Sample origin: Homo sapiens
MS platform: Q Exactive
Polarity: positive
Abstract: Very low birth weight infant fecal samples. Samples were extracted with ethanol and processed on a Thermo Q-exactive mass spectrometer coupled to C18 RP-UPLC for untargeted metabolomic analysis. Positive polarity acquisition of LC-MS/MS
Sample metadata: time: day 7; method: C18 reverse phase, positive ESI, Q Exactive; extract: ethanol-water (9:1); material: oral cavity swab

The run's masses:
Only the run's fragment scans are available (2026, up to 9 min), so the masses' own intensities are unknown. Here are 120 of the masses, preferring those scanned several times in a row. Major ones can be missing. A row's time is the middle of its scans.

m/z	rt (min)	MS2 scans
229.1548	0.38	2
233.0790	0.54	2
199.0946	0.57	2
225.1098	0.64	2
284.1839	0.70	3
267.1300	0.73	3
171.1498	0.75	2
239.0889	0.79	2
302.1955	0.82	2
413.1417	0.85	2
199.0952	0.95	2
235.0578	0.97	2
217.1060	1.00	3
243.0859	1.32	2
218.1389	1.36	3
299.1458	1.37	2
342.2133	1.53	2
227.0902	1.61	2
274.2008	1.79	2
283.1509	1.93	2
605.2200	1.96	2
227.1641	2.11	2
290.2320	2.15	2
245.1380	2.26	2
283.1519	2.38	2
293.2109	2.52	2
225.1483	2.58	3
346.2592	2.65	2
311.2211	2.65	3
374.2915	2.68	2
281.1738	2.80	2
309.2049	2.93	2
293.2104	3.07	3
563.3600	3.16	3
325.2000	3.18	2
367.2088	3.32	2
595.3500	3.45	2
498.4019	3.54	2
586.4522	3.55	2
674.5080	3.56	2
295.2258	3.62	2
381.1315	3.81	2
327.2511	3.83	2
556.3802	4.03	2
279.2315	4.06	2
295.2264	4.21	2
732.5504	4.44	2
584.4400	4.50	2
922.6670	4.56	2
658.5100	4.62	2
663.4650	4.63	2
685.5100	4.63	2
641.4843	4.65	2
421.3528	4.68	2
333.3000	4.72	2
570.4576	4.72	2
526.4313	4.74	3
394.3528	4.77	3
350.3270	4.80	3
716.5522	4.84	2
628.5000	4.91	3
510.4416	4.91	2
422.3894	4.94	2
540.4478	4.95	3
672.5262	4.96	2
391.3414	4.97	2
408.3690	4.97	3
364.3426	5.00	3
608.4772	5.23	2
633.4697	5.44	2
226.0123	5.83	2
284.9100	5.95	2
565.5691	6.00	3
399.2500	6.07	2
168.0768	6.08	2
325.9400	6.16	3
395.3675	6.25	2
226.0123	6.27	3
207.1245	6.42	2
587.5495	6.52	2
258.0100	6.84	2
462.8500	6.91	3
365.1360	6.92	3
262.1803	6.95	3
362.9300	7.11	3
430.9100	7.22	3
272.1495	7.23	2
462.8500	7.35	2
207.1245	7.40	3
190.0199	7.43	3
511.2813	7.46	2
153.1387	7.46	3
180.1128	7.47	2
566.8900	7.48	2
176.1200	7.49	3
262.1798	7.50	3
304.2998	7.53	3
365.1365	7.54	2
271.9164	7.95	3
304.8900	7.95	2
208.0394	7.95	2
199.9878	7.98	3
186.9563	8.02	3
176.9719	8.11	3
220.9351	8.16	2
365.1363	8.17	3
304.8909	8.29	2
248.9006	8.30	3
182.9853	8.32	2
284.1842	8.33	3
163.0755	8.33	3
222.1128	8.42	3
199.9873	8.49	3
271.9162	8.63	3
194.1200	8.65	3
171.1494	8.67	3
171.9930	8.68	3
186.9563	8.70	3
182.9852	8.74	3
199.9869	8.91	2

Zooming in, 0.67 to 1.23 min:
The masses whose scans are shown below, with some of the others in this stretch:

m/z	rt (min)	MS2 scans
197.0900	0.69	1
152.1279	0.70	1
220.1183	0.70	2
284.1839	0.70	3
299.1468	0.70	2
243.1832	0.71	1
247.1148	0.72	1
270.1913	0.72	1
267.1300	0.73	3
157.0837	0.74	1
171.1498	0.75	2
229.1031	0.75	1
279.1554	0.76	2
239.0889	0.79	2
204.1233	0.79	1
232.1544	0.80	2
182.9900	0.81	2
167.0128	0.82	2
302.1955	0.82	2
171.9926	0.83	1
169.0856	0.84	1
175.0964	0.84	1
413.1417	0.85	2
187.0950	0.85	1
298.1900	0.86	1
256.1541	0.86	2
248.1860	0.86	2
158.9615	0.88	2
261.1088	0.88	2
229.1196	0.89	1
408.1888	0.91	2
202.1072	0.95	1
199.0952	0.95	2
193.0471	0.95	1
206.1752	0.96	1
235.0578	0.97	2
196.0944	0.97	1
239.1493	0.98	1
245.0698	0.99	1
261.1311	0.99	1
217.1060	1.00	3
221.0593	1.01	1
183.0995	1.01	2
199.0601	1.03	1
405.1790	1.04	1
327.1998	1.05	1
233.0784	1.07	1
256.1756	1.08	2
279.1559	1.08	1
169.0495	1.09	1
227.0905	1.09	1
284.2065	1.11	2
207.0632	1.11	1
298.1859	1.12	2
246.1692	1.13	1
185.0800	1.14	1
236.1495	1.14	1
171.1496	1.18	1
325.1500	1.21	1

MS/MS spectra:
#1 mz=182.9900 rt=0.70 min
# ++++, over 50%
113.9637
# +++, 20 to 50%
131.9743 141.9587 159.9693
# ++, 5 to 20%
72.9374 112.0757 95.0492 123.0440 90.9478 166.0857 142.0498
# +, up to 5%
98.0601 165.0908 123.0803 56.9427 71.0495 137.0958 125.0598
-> Likely inorganic or metal-containing ion. Estimated probability 0.80.

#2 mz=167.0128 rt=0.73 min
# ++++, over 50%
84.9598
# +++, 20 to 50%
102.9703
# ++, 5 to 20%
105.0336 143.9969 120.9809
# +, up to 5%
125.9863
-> Likely inorganic or metal-containing ion. Estimated probability 0.80.

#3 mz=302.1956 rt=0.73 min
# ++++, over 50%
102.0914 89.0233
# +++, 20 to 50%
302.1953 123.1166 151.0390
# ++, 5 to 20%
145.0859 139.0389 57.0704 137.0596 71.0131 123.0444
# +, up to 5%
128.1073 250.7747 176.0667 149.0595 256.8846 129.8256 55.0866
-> Ion formula probably C15H28NO5+. This scan alone may not settle the call. Estimated probability 0.87.
Peak assignments:
57.0704 C4H9+
71.0131 C3H3O2+
89.0233 C3H5O3+
102.0914 C5H12NO+
123.0444 C7H7O2+
123.1166 C9H15+
128.1073 C7H14NO+
137.0596 C8H9O2+
139.0389 C7H7O3+
145.0859 C7H13O3+
151.0390 C8H7O3+
302.1953 precursor

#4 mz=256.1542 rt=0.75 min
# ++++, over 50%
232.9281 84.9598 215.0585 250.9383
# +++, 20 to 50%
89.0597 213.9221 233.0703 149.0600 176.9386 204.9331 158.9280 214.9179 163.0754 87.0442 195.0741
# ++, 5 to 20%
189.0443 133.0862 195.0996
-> Ion formula probably C13H22NO4+. This scan alone may not settle the call. Some main peaks are unassigned, so the spectrum may be mixed.

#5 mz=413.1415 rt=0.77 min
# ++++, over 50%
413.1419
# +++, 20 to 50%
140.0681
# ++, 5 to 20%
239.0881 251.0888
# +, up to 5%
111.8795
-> Ion formula probably C18H22N4NaO6+. Estimated probability 0.54.
Peak assignments:
140.0681 C5H11NNaO2+
239.0881 C10H16NaO5+
413.1419 precursor

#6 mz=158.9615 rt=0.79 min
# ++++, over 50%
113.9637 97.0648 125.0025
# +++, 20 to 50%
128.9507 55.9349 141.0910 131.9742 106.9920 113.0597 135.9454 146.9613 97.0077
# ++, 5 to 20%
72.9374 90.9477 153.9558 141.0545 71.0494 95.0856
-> Likely salt cluster ion. Estimated probability 0.97.

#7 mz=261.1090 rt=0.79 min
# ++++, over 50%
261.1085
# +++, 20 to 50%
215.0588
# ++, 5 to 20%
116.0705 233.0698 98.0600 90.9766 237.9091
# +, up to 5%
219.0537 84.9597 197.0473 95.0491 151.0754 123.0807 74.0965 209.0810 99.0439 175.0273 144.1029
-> Likely inorganic or metal-containing ion. This scan alone may not settle the call. Estimated probability 0.76.

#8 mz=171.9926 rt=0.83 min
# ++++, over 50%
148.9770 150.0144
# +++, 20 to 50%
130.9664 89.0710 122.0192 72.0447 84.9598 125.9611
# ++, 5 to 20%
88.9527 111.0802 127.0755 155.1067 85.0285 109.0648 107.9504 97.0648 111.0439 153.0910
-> Likely inorganic or metal-containing ion. This scan alone may not settle the call. Estimated probability 0.78.

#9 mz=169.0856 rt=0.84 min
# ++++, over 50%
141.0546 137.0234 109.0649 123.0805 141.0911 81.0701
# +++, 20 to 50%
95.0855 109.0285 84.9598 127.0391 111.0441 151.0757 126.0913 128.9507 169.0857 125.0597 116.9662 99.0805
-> C9H13O3+; most likely C9H12O3 as [M+H]+. No structure assigned. Estimated probability 0.76.
Chance of each structure for C9H12O3 [M+H]+:
Epoxyoxophorone, CC1(C)CC(=O)C2OC2(C)C1=O, p=0.05
8-oxaspiro[4.5]decane-7,9-dione, O=C1CC2(CCCC2)CC(=O)O1, p=0.05
other, p=0.90
Peak assignments:
81.0701 C6H9+ (loss of C3H4O3)
95.0855 C7H11+ (loss of C2H2O3)
99.0805 C6H11O+ (loss of C3H2O2)
109.0285 C6H5O2+ (loss of C3H8O)
109.0649 C7H9O+ (loss of C2H4O2)
111.0441 C6H7O2+ (loss of C3H6O)
123.0805 C8H11O+ (loss of CH2O2)
125.0597 C7H9O2+ (loss of C2H4O)
127.0391 C6H7O3+ (loss of C3H6)
141.0546 C7H9O3+ (loss of C2H4)
141.0911 C8H13O2+ (loss of CO)
151.0757 C9H11O2+ (loss of H2O)
169.0857 precursor

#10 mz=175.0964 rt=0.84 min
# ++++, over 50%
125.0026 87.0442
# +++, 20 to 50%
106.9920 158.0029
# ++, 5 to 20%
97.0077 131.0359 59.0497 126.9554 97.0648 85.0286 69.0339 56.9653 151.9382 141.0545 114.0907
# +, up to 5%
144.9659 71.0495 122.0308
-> C8H15O4+; most likely C8H14O4 as [M+H]+. No structure assigned. Some main peaks are unassigned, so the spectrum may be mixed.

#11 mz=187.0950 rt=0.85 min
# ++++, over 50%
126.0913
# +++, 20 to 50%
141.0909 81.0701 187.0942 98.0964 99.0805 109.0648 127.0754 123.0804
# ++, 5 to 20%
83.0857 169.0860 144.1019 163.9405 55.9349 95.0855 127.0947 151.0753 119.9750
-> C9H15O4+; most likely C9H14O4 as [M+H]+. No structure assigned. This scan alone may not settle the call. Estimated probability 0.90.
Peak assignments:
81.0701 C6H9+
83.0857 C6H11+
95.0855 C7H11+ (loss of C2H4O4)
99.0805 C6H11O+ (loss of C3H4O3)
109.0648 C7H9O+ (loss of C2H6O3)
123.0804 C8H11O+ (loss of CH2O2 + H2O)
127.0754 C7H11O2+ (loss of C2H4O2)
141.0909 C8H13O2+ (loss of CH2O2)
151.0753 C9H11O2+ (loss of 2 H2O)
169.0860 C9H13O3+ (loss of H2O)

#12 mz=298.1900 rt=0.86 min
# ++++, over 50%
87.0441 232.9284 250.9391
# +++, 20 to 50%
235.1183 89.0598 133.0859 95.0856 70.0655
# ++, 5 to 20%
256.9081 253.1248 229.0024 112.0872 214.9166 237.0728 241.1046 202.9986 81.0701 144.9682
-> Small ions: 95.0856 C7H11+, 89.0598 C4H9O2+, 87.0441 C4H7O2+, 81.0701 C6H9+, 70.0655 C4H8N+.

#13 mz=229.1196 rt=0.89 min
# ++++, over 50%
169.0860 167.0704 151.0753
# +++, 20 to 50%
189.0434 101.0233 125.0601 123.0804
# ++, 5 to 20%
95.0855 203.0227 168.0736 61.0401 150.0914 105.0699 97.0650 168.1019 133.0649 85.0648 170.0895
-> Ion formula probably C10H17N2O4+. This scan alone may not settle the call. Estimated probability 0.77.
Peak assignments:
85.0648 C5H9O+
95.0855 C7H11+
97.0650 C6H9O+
101.0233 C4H5O3+
105.0699 C8H9+
123.0804 C8H11O+
125.0601 C7H9O2+
133.0649 C9H9O+
150.0914 C9H12NO+ (loss of CH5NO3)
151.0753 C9H11O2+ (loss of CH6N2O2)
167.0704 C9H11O3+ (loss of CH6N2O)
168.1019 C9H14NO2+ (loss of CH3NO2)
169.0860 C9H13O3+ (loss of CH4N2O)

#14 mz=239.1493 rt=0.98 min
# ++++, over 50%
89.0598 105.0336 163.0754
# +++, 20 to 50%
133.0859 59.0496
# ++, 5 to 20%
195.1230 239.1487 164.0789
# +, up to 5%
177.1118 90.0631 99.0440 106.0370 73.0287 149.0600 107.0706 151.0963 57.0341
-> Tentatively pentaethylene glycol, OCCOCCOCCOCCOCCO or a related isomer (C10H22O6, [M+H]+). Estimated probability 0.63. Likely class: Organooxygen compounds.
Chance of each structure for C10H22O6 [M+H]+:
pentaethylene glycol, OCCOCCOCCOCCOCCO, p=0.27
other, p=0.73
Peak assignments:
59.0496 C3H7O+
89.0598 C4H9O2+
105.0336 C7H5O+
133.0859 C6H13O3+
177.1118 C8H17O4+ (loss of C2H6O2)
195.1230 C8H19O5+ (loss of C2H4O)
239.1487 precursor

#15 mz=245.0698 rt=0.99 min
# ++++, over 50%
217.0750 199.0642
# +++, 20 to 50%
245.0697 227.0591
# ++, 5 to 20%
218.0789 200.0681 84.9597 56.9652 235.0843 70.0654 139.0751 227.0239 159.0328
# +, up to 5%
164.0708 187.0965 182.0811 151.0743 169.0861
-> Likely metal adduct ion. Estimated probability 0.85.

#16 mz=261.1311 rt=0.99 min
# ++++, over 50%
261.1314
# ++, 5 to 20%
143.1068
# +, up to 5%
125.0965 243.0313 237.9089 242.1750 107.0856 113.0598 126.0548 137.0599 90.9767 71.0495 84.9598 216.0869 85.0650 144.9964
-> Elutes with scan 14, and the two masses fit one molecule, C10H22O6, as [M+H]+ there and [M+Na]+ here. [M+Na]+ of C10H22O6; best candidate, uncertain: pentaethylene glycol, OCCOCCOCCOCCOCCO. Another ion of the same compound would help confirm this. Estimated probability 0.61.
Peak assignments:
71.0495 C4H7O+
85.0650 C5H9O+
107.0856 C8H11+
113.0598 C6H9O2+
125.0965 C8H13O+
137.0599 C8H9O2+
143.1068 C8H15O2+
261.1314 precursor

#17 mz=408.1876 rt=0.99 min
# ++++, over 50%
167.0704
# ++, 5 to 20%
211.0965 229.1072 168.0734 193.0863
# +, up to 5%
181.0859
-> Tentatively COc1cc(CC(O)CO)cc(OC)c1OC1OC(CO)C(O)C(O)C1O or a related isomer (C17H26O10, [M+NH4]+). Estimated probability 0.53.
Peak assignments:
167.0704 C9H11O3+
193.0863 C11H13O3+
211.0965 C11H15O4+
229.1072 C11H17O5+

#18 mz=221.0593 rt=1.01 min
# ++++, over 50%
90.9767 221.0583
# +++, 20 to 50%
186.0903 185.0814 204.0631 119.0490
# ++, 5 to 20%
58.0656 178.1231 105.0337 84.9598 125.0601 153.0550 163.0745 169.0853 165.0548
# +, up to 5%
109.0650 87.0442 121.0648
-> Composition C10H10ClN4+; not identified further. This scan alone may not settle the call.

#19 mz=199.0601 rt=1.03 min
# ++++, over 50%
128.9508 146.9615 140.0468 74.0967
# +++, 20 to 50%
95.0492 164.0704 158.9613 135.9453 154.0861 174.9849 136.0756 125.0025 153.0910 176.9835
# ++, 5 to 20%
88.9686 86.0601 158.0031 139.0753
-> C9H11O5+; most likely C9H10O5 as [M+H]+. No structure assigned. Some main peaks are unassigned, so the spectrum may be mixed.

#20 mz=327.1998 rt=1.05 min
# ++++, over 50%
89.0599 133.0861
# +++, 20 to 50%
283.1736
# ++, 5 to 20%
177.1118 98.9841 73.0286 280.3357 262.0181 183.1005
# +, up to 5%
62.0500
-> [M+H]+ of C14H30O8; best candidate, uncertain: heptaethylene glycol, OCCOCCOCCOCCOCCOCCOCCO. Estimated probability 0.58. Likely class: Organooxygen compounds.
Chance of each structure for C14H30O8 [M+H]+:
heptaethylene glycol, OCCOCCOCCOCCOCCOCCOCCO, p=0.58
other, p=0.42
Peak assignments:
73.0286 C3H5O2+
89.0599 C4H9O2+
133.0861 C6H13O3+
177.1118 C8H17O4+
283.1736 C12H27O7+ (loss of C2H4O)

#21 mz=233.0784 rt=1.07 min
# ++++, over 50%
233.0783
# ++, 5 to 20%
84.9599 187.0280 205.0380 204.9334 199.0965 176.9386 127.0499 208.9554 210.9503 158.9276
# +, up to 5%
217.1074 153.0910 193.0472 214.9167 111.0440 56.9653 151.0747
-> Ion formula probably C11H14NaO4+. This scan alone may not settle the call.

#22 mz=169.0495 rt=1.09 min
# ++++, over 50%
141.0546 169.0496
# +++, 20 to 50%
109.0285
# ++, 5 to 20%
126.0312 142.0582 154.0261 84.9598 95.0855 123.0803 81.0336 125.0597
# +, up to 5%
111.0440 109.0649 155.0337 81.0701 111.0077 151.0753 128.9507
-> C8H9O4+; most likely C8H8O4 as [M+H]+. No structure assigned. Estimated probability 0.81.
Peak assignments:
81.0336 C5H5O+ (loss of C3H4O3)
109.0285 C6H5O2+ (loss of C2H4O2)
111.0440 C6H7O2+ (loss of C2H2O2)
125.0597 C7H9O2+ (loss of CO2)
126.0312 C6H6O3+•
141.0546 C7H9O3+ (loss of CO)
169.0496 precursor

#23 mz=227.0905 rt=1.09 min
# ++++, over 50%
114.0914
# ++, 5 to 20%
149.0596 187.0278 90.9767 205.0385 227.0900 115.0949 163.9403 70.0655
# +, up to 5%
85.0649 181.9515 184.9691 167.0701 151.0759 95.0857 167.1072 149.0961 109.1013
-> Ion formula probably C11H15O5+. This scan alone may not settle the call. Some main peaks are unassigned, so the spectrum may be mixed.

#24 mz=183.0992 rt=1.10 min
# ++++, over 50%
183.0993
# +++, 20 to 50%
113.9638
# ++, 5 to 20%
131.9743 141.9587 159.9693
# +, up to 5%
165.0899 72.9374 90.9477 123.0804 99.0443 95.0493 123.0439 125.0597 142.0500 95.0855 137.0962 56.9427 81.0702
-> Ion formula probably C6H11N6O+. This scan alone may not settle the call.

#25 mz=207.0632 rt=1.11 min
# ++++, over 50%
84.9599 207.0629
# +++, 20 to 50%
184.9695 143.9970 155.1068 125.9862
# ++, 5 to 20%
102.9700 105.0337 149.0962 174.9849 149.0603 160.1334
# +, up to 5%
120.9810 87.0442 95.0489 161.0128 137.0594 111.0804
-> Composition C9H12NaO4+; not identified further. Another ion of the same compound would help confirm this. Some main peaks are unassigned, so the spectrum may be mixed.

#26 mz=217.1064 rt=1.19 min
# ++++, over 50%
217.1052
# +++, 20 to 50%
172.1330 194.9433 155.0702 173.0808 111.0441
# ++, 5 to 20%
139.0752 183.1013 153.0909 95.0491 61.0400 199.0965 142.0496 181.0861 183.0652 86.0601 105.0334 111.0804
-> Losses from the precursor: H2O to 199.0965, 2 H2O to 181.0861, CH2O2 + H2O to 153.0909. Small ions: 142.0496 C6H8NO3+, 86.0601 C4H8NO+.

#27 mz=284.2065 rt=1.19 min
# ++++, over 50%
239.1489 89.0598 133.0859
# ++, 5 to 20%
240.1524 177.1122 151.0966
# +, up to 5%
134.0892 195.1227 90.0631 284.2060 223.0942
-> [M+NH4]+ of C12H26O6; best candidate, uncertain: 3,6,9,12,15-Pentaoxaheptadecan-1-ol, CCOCCOCCOCCOCCOCCO. Estimated probability 0.55. Likely class: Organooxygen compounds.
Chance of each structure for C12H26O6 [M+NH4]+:
3,6,9,12,15-Pentaoxaheptadecan-1-ol, CCOCCOCCOCCOCCOCCO, p=0.55
other, p=0.45
Peak assignments:
89.0598 C4H9O2+
133.0859 C6H13O3+
151.0966 C6H15O4+
239.1489 C10H23O6+ (loss of C2H7N)
284.2060 precursor

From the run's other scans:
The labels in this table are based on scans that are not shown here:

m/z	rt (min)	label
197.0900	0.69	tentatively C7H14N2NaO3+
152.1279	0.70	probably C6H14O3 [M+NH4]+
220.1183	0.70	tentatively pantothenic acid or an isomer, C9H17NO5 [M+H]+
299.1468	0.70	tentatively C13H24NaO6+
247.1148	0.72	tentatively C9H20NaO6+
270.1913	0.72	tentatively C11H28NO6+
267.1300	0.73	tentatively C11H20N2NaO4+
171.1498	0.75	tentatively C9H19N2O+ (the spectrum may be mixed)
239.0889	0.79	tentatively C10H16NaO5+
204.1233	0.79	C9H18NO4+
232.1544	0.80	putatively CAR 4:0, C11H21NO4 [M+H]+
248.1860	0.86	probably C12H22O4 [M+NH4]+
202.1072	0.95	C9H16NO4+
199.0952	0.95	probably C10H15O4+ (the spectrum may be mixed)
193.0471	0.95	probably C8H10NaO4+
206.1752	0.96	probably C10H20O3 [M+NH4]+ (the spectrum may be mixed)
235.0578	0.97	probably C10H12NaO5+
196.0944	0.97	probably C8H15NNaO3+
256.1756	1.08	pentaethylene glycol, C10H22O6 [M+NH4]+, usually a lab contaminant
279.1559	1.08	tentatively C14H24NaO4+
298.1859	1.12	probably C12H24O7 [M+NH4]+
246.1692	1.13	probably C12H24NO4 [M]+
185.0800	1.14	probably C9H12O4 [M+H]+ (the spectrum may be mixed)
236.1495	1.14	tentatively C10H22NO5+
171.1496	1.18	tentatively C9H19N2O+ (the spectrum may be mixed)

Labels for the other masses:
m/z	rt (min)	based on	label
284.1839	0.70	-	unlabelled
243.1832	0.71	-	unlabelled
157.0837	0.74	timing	probably [M+Na]+ of the molecule that gives 152.1279 (C6H14O3)
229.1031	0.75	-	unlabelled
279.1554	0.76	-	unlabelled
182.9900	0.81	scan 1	probably an inorganic or metal-containing ion
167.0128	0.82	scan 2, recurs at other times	probably an inorganic or metal-containing ion (perhaps background, or a peak's tail)
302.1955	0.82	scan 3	tentatively C15H28NO5+
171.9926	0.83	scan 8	probably an inorganic or metal-containing ion
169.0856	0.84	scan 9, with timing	probably [M+H-H2O]+ of the molecule that gives 187.0950 (C9H14O4)
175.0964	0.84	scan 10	probably C8H14O4 [M+H]+ (the spectrum may be mixed)
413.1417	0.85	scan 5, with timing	tentatively C18H22N4NaO6+, though it may just be [M+Na]+ of the molecule that gives 408.1888 (tentatively COc1cc(CC(O)CO)cc(OC)c1OC1OC(CO)C(O)C(O)C1O or an isomer)
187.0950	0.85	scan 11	probably C9H14O4 [M+H]+
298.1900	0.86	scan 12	unlabelled
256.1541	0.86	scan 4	tentatively C13H22NO4+ (the spectrum may be mixed)
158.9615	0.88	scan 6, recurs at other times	probably a salt cluster ion (perhaps background, or a peak's tail)
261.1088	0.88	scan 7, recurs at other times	probably an inorganic or metal-containing ion (perhaps background, or a peak's tail)
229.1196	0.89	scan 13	tentatively C10H17N2O4+
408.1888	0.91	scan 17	tentatively COc1cc(CC(O)CO)cc(OC)c1OC1OC(CO)C(O)C(O)C1O or an isomer, C17H26O10 [M+NH4]+
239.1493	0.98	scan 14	tentatively pentaethylene glycol or an isomer, C10H22O6 [M+H]+, usually a lab contaminant
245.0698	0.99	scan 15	probably a metal adduct ion
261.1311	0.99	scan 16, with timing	probably [M+Na]+ of the molecule that gives 239.1493 (tentatively pentaethylene glycol or an isomer), usually a lab contaminant
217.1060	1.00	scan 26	unlabelled
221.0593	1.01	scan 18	probably C10H10ClN4+
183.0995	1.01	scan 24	tentatively C6H11N6O+
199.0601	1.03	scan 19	probably C9H10O5 [M+H]+ (the spectrum may be mixed)
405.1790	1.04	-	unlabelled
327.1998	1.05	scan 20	tentatively heptaethylene glycol, C14H30O8 [M+H]+, usually a lab contaminant
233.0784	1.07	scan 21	tentatively C11H14NaO4+
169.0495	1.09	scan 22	probably C8H8O4 [M+H]+
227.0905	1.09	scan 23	tentatively C11H15O5+ (the spectrum may be mixed)
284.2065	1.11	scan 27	tentatively 3,6,9,12,15-Pentaoxaheptadecan-1-ol, C12H26O6 [M+NH4]+, usually a lab contaminant
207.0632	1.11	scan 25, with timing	probably [M+Na]+ of the molecule that gives 185.0800 (C9H12O4)
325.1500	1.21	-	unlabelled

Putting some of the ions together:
- At 0.70 min, 2 masses probably come from one molecule, C6H14O3: 152.1279 [M+NH4]+ and 157.0837 [M+Na]+.
- At 0.85 min, 2 masses probably come from one molecule, C9H14O4: 187.0950 [M+H]+ and 169.0856 [M+H-H2O]+.
- At 0.98 min, 2 masses probably come from one molecule, tentatively pentaethylene glycol or an isomer (C10H22O6), usually a lab contaminant: 239.1493 [M+H]+ and 261.1311 [M+Na]+.
- At 1.14 min, 2 masses probably come from one molecule, C9H12O4: 185.0800 [M+H]+ and 207.0632 [M+Na]+.